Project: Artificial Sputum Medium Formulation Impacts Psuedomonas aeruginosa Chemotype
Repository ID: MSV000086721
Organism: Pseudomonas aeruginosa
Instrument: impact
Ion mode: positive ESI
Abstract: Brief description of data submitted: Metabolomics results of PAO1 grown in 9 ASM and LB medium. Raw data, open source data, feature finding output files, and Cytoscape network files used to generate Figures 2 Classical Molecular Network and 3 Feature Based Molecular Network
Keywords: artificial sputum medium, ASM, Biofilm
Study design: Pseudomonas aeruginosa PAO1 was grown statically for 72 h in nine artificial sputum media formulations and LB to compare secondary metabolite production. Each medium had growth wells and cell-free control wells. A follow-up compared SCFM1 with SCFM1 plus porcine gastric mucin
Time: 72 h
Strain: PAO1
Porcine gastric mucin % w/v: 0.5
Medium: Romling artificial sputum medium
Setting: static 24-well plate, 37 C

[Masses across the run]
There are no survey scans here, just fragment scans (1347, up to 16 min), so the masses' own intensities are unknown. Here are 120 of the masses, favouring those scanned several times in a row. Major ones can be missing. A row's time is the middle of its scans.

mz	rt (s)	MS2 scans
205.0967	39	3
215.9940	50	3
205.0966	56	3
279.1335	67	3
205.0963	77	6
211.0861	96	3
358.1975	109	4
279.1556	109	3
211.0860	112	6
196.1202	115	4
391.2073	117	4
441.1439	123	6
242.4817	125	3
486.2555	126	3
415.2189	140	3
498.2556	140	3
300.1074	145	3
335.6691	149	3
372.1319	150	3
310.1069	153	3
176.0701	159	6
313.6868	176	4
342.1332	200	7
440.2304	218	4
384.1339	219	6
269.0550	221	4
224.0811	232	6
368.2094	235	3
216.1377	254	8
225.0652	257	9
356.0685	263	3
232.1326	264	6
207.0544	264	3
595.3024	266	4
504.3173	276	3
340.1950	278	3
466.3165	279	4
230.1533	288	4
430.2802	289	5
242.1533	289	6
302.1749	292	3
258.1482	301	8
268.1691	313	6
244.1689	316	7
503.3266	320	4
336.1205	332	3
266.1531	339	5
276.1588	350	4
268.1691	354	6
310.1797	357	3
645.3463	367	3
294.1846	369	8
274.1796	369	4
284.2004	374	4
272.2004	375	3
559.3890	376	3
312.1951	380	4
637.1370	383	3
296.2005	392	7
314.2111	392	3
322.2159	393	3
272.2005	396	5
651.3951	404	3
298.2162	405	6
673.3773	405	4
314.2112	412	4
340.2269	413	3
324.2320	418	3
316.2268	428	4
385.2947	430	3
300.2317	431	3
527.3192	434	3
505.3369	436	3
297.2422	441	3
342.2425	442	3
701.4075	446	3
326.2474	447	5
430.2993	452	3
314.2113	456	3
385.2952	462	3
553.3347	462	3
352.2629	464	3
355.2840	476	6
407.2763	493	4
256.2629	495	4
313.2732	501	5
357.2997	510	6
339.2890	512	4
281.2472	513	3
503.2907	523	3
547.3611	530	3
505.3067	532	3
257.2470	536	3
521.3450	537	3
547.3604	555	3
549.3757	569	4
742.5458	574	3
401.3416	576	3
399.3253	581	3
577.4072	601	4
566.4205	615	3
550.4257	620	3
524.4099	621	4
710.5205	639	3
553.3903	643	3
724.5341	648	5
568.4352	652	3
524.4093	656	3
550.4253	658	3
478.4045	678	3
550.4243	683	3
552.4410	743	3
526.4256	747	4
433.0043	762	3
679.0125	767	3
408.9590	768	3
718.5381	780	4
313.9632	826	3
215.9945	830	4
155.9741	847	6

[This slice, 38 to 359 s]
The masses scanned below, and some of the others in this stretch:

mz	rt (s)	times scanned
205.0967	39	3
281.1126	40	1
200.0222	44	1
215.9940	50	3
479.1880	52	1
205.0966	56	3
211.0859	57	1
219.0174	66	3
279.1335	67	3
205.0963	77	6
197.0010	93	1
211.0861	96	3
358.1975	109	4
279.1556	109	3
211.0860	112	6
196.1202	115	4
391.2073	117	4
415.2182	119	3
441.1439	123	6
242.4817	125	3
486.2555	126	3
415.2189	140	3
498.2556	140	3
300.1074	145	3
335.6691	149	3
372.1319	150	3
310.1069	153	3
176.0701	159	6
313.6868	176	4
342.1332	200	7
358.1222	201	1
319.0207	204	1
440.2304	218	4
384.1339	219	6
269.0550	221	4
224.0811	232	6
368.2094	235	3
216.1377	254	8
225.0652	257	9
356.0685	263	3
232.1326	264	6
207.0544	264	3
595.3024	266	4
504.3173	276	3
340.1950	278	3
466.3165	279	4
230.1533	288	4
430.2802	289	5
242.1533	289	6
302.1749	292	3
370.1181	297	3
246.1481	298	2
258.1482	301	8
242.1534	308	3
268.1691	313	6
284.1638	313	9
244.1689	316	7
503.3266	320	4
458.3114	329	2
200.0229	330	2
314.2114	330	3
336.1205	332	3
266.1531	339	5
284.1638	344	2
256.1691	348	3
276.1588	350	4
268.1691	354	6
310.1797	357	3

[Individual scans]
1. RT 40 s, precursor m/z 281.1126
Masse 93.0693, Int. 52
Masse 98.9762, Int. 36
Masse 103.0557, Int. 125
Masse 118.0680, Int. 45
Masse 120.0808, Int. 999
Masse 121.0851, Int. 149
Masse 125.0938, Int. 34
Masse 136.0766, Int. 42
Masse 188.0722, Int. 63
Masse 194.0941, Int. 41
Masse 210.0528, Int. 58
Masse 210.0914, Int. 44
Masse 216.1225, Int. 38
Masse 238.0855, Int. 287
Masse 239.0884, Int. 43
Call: [M+H]+ of C13H16N2O5; a weak lead is H-phe-asp-oh, NC(Cc1ccccc1)C(=O)NC(CC(=O)O)C(=O)O or something close to it. (p = 0.54).
Annotated peaks: m/z 136.0766 C8H10NO+ loss of C5H7NO4; m/z 120.0808 C8H10N+ loss of C5H7NO5; m/z 93.0693 C7H9+ loss of C6H8N2O5

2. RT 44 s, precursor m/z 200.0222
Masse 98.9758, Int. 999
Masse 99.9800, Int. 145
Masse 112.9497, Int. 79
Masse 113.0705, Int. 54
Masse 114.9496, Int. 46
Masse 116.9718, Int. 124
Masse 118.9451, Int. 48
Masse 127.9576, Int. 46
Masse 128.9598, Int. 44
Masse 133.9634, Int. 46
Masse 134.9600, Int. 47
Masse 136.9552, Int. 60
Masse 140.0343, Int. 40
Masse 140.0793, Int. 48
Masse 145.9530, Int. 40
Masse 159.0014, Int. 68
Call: Reads as inorganic or metal-containing ion. (p = 0.80)

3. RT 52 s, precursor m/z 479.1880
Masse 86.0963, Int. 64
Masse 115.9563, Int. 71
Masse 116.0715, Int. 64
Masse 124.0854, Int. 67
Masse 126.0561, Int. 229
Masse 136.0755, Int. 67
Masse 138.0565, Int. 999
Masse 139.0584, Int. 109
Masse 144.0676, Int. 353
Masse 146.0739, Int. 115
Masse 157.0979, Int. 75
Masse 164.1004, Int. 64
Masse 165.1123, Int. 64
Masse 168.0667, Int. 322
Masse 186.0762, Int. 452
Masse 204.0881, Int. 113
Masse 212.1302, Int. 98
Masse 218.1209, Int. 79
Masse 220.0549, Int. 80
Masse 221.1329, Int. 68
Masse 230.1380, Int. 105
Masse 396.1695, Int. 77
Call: Best ion formula, uncertain: C19H31N2O12+.

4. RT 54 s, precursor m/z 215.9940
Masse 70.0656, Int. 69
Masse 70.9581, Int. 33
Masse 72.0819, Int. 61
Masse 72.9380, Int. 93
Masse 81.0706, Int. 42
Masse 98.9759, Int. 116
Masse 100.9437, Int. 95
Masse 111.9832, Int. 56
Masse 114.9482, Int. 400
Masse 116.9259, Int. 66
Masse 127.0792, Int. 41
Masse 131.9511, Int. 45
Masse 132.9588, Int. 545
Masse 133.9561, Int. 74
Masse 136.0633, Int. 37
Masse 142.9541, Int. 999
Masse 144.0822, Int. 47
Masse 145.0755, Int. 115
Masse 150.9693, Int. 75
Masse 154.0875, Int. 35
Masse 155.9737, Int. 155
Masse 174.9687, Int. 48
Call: Reads as inorganic or metal-containing ion. (p = 0.80)

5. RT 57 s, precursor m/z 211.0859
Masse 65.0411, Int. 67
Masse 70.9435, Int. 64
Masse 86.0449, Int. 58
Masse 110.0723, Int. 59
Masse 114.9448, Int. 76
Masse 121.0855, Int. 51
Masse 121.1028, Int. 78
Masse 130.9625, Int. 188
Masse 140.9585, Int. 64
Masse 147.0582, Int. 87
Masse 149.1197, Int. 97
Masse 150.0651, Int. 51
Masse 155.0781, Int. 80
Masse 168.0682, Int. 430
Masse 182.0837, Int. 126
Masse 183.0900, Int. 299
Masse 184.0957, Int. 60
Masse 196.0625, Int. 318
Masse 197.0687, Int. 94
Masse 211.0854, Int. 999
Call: Likely formula C13H10N2O ([M+H]+, ion C13H11N2O+).

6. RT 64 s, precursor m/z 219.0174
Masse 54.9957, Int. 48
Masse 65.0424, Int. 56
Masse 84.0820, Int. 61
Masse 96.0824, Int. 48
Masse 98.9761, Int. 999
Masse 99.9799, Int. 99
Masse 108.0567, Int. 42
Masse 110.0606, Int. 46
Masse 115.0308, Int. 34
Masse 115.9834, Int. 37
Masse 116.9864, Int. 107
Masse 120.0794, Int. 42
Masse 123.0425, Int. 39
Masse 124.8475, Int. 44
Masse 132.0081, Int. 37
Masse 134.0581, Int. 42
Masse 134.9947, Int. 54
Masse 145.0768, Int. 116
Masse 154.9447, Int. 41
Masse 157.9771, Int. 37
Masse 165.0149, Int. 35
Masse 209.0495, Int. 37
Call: Reads as inorganic or metal-containing ion. (p = 0.80)

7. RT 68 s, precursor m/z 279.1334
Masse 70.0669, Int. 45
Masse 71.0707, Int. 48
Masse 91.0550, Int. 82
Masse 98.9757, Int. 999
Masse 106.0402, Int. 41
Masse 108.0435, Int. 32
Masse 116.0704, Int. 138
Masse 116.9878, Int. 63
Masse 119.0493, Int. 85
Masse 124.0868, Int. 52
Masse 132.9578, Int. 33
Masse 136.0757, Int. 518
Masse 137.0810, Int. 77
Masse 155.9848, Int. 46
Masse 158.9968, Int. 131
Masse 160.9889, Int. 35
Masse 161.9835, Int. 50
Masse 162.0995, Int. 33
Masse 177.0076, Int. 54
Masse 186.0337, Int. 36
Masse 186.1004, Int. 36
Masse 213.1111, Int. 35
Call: Ion formula C14H19N2O4+; adduct and structure open. Some main peaks are unassigned, so the spectrum may be mixed.

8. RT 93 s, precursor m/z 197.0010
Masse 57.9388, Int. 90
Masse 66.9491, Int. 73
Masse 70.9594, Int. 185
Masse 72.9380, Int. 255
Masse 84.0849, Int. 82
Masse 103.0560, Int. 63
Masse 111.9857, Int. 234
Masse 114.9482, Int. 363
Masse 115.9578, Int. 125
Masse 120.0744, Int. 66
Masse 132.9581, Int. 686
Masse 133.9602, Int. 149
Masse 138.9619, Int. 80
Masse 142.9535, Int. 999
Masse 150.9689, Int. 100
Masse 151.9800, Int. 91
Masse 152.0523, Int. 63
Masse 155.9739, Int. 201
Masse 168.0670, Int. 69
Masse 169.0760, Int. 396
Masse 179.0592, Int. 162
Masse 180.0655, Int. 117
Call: Reads as inorganic or metal-containing ion. (p = 0.80)

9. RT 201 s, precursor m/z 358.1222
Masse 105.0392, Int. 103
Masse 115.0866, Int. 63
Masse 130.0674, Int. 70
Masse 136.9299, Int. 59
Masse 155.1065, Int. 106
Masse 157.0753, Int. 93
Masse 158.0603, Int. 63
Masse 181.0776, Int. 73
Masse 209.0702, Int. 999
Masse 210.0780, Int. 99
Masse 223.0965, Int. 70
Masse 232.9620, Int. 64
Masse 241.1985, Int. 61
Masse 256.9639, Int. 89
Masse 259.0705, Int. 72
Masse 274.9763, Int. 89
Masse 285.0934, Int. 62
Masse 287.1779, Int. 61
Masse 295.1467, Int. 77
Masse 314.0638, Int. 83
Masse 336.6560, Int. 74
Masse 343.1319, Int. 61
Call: By mass alone: 157.0753 C10H9N2+, 115.0866 C5H11N2O+.

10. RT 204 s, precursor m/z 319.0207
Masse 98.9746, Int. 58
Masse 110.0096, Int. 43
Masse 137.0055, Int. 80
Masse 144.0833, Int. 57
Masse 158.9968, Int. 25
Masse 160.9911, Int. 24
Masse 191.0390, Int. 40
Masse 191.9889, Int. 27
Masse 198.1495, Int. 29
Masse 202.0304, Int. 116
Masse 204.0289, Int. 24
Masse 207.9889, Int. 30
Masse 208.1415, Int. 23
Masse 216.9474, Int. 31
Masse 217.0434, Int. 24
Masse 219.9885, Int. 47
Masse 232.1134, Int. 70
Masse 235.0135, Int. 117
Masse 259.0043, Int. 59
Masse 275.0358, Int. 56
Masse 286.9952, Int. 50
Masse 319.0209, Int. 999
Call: Losses from the precursor: CH4O to 286.9952.

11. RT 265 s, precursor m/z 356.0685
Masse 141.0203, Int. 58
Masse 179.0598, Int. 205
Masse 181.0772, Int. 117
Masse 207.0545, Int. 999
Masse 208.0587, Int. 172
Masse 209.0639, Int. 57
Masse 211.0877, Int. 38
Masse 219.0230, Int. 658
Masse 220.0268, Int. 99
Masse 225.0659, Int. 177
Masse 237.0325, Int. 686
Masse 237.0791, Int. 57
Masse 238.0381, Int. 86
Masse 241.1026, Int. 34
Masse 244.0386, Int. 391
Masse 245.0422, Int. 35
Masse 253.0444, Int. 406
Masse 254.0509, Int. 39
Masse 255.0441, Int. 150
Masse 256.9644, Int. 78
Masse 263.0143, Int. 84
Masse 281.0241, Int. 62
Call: Ion C9H18N5O6S2+; neutral C9H17N5O6S2, RDBE 4; structure open.
Annotated peaks: m/z 244.0386 C8H10N3O4S+; m/z 237.0325 C8H7N5O2S+•; m/z 225.0659 C5H13N4O4S+ loss of C4H5NO2S; m/z 207.0545 C5H11N4O3S+ loss of C4H7NO3S; m/z 179.0598 C4H11N4O2S+ loss of C5H7NO4S

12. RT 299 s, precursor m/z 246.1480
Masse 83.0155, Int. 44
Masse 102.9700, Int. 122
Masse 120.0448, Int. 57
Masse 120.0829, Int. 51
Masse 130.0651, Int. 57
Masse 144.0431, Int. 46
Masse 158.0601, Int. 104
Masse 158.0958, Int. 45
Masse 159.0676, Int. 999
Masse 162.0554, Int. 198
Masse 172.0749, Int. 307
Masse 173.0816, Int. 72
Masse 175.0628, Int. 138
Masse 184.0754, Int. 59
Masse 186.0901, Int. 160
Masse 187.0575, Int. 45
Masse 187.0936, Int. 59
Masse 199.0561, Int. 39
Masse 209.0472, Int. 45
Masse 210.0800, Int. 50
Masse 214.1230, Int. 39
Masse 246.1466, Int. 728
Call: Tentative formulas, best first: C15H20NO2+ 0.72. If right, neutral C15H19NO2, [M+H]+. Under C15H20NO2+: fragment formulas: 184.0754 C12H10NO+, 172.0749 C11H10NO+, 162.0554 C9H8NO2+, 158.0958 C11H12N+, 158.0601 C10H8NO+, 130.0651 C9H8N+, 120.0448 C7H6NO+.

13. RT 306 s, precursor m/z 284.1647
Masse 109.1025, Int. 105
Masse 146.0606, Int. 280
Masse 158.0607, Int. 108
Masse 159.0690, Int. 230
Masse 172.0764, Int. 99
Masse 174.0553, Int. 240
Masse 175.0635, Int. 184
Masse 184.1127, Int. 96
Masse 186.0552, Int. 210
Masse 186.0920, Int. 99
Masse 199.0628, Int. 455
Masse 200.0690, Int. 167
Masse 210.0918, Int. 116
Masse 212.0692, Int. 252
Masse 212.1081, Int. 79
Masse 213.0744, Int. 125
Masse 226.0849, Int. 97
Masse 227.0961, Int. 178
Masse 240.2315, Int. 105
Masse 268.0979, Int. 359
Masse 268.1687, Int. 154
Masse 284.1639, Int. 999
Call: Reads as metal adduct ion. (p = 0.77)

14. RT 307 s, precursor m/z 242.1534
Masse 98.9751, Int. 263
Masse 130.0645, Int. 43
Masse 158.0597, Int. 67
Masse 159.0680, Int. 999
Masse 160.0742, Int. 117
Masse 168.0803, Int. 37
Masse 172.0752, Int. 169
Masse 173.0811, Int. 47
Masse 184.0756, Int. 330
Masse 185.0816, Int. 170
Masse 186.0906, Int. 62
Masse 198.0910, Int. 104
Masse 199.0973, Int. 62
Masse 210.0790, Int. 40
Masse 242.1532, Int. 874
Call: Tentative formulas, best first: C16H20NO+ 0.91. If right, neutral C16H19NO, [M+H]+. Under C16H20NO+: assigned product ions: 198.0910 C13H12NO+, 186.0906 C12H12NO+, 184.0756 C12H10NO+, 172.0752 C11H10NO+, 158.0597 C10H8NO+, 130.0645 C9H8N+.

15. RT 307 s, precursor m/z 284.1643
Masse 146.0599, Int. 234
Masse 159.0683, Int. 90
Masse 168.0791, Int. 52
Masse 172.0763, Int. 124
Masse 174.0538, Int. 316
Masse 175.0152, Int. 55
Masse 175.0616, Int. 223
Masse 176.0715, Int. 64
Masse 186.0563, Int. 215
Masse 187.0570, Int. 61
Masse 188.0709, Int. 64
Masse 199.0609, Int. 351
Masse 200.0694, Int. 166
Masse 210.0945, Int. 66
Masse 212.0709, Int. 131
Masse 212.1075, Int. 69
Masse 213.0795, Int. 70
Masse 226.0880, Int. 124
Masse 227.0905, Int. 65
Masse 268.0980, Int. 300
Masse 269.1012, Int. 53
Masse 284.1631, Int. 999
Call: Reads as metal adduct ion. (p = 0.77)

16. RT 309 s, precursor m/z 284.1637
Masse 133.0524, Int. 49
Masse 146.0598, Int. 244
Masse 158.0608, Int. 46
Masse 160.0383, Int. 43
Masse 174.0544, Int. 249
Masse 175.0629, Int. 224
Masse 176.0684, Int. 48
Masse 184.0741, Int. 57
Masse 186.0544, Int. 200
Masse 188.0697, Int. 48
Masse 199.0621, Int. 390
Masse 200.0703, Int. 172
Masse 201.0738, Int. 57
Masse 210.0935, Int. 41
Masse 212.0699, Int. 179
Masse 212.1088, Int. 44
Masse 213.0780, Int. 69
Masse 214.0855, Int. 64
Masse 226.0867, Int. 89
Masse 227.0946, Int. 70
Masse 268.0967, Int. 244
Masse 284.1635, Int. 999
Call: Reads as metal adduct ion. (p = 0.77)

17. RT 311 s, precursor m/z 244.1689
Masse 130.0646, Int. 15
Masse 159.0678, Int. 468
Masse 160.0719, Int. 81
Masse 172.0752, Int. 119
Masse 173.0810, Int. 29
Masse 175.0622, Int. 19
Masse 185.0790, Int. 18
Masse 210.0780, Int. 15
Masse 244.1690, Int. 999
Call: Likely formula C16H21NO ([M+H]+, ion C16H22NO+). This scan alone may not settle the call. (p = 0.80).
Annotated peaks: m/z 244.1690 C16H22NO+ precursor; m/z 172.0752 C11H10NO+ loss of C5H12; m/z 159.0678 C10H9NO+•
Structure candidates for C16H21NO [M+H]+, most likely first: HHQ, CCCCCCCc1cc(=O)c2ccccc2[nH]1 18%; 2-(5-methylhexyl)-1H-quinolin-4-one, CC(C)CCCCc1cc(=O)c2ccccc2[nH]1 16%; other 66%

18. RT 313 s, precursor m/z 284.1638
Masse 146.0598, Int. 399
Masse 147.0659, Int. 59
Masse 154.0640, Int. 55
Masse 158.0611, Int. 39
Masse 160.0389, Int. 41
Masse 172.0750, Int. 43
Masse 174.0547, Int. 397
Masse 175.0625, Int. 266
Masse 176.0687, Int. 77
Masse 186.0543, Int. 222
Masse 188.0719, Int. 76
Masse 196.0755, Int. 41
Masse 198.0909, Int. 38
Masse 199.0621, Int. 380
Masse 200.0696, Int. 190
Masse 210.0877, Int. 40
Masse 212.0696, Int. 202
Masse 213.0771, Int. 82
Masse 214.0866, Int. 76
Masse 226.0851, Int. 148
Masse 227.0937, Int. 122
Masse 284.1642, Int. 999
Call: Best ion formula, uncertain: C18H22NO2+. This scan alone may not settle the call. (p = 0.87).
Annotated peaks: m/z 284.1642 C18H22NO2+ precursor; m/z 227.0937 C14H13NO2+•; m/z 226.0851 C14H12NO2+ loss of C4H10; m/z 214.0866 C13H12NO2+ loss of C5H10; m/z 212.0696 C13H10NO2+ loss of C5H12; m/z 200.0696 C12H10NO2+ loss of C6H12; m/z 199.0621 C12H9NO2+•; m/z 198.0909 C13H12NO+ loss of C5H10O; m/z 196.0755 C13H10NO+ loss of C5H12O; m/z 186.0543 C11H8NO2+ loss of C7H14; m/z 175.0625 C10H9NO2+•; m/z 174.0547 C10H8NO2+ loss of C8H14; m/z 172.0750 C11H10NO+ loss of C7H12O; m/z 160.0389 C9H6NO2+ loss of C9H16; m/z 146.0598 C9H8NO+ loss of C9H14O

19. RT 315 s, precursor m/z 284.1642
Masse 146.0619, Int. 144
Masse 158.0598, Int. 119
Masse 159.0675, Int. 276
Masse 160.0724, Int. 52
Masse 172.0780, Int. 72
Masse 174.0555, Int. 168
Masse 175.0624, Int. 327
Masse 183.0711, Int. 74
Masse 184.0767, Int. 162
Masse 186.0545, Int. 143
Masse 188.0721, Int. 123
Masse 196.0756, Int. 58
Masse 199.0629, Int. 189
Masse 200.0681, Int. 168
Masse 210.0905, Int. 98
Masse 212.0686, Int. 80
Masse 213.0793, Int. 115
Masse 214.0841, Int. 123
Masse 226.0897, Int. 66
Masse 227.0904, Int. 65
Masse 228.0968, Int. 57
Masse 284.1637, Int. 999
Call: Tentative formulas, best first: C18H22NO2+ 0.89. If right, neutral C18H21NO2, [M+H]+. Under C18H22NO2+: fragments: 210.0905 C14H12NO+, 196.0756 C13H10NO+, 186.0545 C11H8NO2+, 184.0767 C12H10NO+, 174.0555 C10H8NO2+, 158.0598 C10H8NO+.

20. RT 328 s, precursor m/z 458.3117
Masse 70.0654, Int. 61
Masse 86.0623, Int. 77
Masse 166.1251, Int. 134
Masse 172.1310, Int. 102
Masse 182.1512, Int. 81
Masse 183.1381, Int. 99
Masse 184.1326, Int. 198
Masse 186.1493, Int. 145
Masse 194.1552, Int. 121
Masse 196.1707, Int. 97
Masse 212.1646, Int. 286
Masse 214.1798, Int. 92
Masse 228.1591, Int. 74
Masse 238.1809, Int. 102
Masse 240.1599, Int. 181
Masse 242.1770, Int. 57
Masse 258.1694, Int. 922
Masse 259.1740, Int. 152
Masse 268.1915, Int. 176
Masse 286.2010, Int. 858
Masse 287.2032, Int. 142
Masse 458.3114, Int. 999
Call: By mass alone: 70.0654 C4H8N+. Tentative formulas, best first: C24H44NO7+ 0.14.

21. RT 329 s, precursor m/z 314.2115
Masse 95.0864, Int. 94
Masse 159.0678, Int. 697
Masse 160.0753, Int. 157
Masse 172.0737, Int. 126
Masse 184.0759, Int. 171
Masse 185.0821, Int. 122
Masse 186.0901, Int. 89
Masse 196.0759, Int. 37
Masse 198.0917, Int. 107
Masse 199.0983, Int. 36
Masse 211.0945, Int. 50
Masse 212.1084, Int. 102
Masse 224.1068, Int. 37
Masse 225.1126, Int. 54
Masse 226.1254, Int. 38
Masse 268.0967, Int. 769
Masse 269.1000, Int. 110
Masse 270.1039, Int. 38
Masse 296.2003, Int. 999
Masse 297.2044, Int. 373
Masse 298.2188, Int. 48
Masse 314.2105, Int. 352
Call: Best ion formula, uncertain: C20H28NO2+. (p = 0.59).
Annotated peaks: m/z 314.2105 C20H28NO2+ precursor; m/z 296.2003 C20H26NO+ loss of H2O; m/z 198.0917 C13H12NO+ loss of C7H16O; m/z 184.0759 C12H10NO+ loss of C8H18O; m/z 160.0753 C10H10NO+ loss of C10H18O; m/z 159.0678 C10H9NO+•; m/z 95.0864 C7H11+
Structure candidates for C20H27NO2 [M+H]+, most likely first: CCCCCCCC=CC(O)Cc1cc(=O)c2ccccc2[nH]1 (in silico) 10%; other 90%

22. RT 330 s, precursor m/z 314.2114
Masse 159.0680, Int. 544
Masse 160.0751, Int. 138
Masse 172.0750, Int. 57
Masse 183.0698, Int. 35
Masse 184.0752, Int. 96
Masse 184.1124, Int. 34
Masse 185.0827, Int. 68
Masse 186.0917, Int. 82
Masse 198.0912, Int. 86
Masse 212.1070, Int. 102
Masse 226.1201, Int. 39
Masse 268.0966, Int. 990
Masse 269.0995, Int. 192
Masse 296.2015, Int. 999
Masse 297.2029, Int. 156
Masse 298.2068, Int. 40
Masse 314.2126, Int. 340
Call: Best ion formula, uncertain: C20H28NO2+. (p = 0.59).
Annotated peaks: m/z 314.2126 C20H28NO2+ precursor; m/z 296.2015 C20H26NO+ loss of H2O; m/z 212.1070 C14H14NO+ loss of C6H14O; m/z 198.0912 C13H12NO+ loss of C7H16O; m/z 186.0917 C12H12NO+ loss of C8H16O; m/z 184.0752 C12H10NO+ loss of C8H18O; m/z 172.0750 C11H10NO+ loss of C9H18O; m/z 160.0751 C10H10NO+ loss of C10H18O; m/z 159.0680 C10H9NO+•
Structure candidates for C20H27NO2 [M+H]+, most likely first: CCCCCCCC=CC(O)Cc1cc(=O)c2ccccc2[nH]1 (in silico) 10%; other 90%

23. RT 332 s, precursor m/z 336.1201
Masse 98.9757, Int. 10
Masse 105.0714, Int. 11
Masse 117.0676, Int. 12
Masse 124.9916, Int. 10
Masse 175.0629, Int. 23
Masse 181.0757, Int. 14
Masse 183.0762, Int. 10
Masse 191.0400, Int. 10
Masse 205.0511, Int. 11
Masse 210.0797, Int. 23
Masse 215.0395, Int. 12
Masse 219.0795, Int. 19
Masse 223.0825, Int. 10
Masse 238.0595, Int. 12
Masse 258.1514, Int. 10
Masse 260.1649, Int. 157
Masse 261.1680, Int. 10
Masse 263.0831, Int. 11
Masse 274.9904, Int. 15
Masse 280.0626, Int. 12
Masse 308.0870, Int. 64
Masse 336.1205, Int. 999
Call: Best ion formula, uncertain: C18H19NNaO4+. This scan alone may not settle the call.

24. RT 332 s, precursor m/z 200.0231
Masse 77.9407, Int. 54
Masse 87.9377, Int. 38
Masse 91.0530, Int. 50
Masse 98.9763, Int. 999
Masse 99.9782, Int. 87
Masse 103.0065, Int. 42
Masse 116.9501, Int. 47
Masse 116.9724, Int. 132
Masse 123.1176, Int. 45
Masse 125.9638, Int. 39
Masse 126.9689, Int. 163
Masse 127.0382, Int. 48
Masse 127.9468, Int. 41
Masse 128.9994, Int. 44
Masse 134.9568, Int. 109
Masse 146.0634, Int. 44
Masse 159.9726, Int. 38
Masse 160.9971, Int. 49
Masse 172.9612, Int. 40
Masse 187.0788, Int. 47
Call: Reads as inorganic or metal-containing ion. (p = 0.80)

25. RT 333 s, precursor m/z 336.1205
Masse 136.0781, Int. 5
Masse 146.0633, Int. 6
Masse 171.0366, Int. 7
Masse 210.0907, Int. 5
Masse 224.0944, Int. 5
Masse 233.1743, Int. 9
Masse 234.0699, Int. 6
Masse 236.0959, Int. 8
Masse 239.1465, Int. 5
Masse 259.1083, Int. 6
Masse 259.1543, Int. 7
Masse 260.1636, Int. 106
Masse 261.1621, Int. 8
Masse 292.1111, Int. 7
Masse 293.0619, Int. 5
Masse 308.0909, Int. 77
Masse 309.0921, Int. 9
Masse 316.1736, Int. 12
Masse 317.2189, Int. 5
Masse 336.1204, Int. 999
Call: Best ion formula, uncertain: C18H19NNaO4+. This scan alone may not settle the call.

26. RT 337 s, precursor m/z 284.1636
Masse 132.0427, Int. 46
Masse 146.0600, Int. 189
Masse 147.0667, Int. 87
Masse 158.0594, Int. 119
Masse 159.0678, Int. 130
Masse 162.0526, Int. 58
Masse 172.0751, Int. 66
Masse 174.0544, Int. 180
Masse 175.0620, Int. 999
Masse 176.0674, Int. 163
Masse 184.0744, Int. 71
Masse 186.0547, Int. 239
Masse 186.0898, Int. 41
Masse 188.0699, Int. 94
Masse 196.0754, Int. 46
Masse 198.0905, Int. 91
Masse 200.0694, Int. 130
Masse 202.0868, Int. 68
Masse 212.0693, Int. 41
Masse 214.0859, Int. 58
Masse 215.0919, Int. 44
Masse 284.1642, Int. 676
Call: Ion formula C18H22NO2+; adduct and structure open. This scan alone may not settle the call. (p = 0.96).
Annotated peaks: m/z 284.1642 C18H22NO2+ precursor; m/z 214.0859 C13H12NO2+ loss of C5H10; m/z 212.0693 C13H10NO2+ loss of C5H12; m/z 202.0868 C12H12NO2+ loss of C6H10; m/z 200.0694 C12H10NO2+ loss of C6H12; m/z 198.0905 C13H12NO+ loss of C5H10O; m/z 196.0754 C13H10NO+ loss of C5H12O; m/z 188.0699 C11H10NO2+ loss of C7H12; m/z 186.0547 C11H8NO2+ loss of C7H14; m/z 175.0620 C10H9NO2+•; m/z 174.0544 C10H8NO2+ loss of C8H14; m/z 172.0751 C11H10NO+ loss of C7H12O; m/z 159.0678 C10H9NO+•; m/z 158.0594 C10H8NO+ loss of C8H14O; m/z 146.0600 C9H8NO+ loss of C9H14O
Structure candidates for C18H21NO2 [M+H]+, most likely first: CCCCCC=CC=Cc1cc(=O)c2ccccc2n1O (in silico) 15%; other 85%

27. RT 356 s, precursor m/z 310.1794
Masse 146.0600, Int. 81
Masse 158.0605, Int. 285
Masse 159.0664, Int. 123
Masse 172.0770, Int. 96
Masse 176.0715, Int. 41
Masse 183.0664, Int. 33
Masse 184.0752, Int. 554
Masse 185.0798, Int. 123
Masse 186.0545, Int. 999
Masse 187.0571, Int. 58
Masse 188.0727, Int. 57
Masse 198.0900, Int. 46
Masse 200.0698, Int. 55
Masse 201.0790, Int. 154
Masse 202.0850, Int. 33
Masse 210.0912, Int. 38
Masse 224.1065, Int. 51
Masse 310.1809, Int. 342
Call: The ion is best explained as C20H24NO2+.
Annotated peaks: m/z 310.1809 C20H24NO2+ precursor; m/z 224.1065 C15H14NO+ loss of C5H10O; m/z 201.0790 C12H11NO2+•; m/z 200.0698 C12H10NO2+ loss of C8H14; m/z 186.0545 C11H8NO2+ loss of C9H16; m/z 184.0752 C12H10NO+ loss of C8H14O; m/z 176.0715 C10H10NO2+ loss of C10H14; m/z 158.0605 C10H8NO+ loss of C10H16O; m/z 146.0600 C9H8NO+ loss of C11H16O

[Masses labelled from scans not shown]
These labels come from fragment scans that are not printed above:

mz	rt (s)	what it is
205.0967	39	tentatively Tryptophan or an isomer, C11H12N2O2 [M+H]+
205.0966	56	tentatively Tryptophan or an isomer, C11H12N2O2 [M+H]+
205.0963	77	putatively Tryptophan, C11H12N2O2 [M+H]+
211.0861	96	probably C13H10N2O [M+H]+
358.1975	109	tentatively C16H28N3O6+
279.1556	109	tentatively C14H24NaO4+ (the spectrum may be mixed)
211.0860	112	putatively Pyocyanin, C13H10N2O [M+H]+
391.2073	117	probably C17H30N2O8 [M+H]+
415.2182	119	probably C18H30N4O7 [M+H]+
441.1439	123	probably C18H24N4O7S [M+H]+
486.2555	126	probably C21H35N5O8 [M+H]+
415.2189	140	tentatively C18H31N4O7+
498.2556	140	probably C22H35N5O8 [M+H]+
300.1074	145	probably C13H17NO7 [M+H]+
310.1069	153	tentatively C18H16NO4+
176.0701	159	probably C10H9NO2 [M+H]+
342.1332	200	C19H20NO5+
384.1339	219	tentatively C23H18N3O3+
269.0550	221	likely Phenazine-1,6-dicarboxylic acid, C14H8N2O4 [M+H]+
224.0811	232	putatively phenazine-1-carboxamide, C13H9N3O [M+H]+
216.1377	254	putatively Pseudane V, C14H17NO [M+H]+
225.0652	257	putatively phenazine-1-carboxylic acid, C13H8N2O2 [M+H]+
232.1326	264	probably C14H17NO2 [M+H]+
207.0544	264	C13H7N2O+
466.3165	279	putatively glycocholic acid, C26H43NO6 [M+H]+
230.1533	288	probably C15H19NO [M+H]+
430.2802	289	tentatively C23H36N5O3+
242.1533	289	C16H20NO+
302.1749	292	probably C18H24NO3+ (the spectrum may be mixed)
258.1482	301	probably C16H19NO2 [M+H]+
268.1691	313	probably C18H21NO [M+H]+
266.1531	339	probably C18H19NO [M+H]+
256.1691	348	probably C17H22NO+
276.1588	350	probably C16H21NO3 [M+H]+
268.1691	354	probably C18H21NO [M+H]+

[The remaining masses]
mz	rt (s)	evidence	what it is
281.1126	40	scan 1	tentatively H-phe-asp-oh or an isomer, C13H16N2O5 [M+H]+
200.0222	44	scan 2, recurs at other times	probably an inorganic or metal-containing ion (perhaps background, or a peak's tail)
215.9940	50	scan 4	probably an inorganic or metal-containing ion
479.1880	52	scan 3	tentatively C19H31N2O12+
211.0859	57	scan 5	probably C13H10N2O [M+H]+
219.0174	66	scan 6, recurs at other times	probably an inorganic or metal-containing ion (perhaps background, or a peak's tail)
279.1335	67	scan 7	probably C14H19N2O4+ (the spectrum may be mixed)
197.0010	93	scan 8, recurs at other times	probably an inorganic or metal-containing ion (perhaps background, or a peak's tail)
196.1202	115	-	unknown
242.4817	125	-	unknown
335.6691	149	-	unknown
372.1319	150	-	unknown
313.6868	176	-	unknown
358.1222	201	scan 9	unknown
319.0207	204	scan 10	unknown
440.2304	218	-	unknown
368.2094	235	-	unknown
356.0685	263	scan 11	C9H18N5O6S2+
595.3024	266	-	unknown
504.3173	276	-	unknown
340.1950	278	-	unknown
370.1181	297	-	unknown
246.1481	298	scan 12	unknown
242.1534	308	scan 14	unknown
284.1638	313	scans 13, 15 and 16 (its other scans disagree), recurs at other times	probably a metal adduct ion (perhaps background, or a peak's tail)
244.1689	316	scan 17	probably C16H21NO [M+H]+
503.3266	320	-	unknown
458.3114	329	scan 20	unknown
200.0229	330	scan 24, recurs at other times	probably an inorganic or metal-containing ion (perhaps background, or a peak's tail)
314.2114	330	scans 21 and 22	tentatively C20H28NO2+
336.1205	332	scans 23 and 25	tentatively C18H19NNaO4+
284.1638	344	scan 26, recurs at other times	probably C18H22NO2+ (perhaps background, or a peak's tail)
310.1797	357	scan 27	C20H24NO2+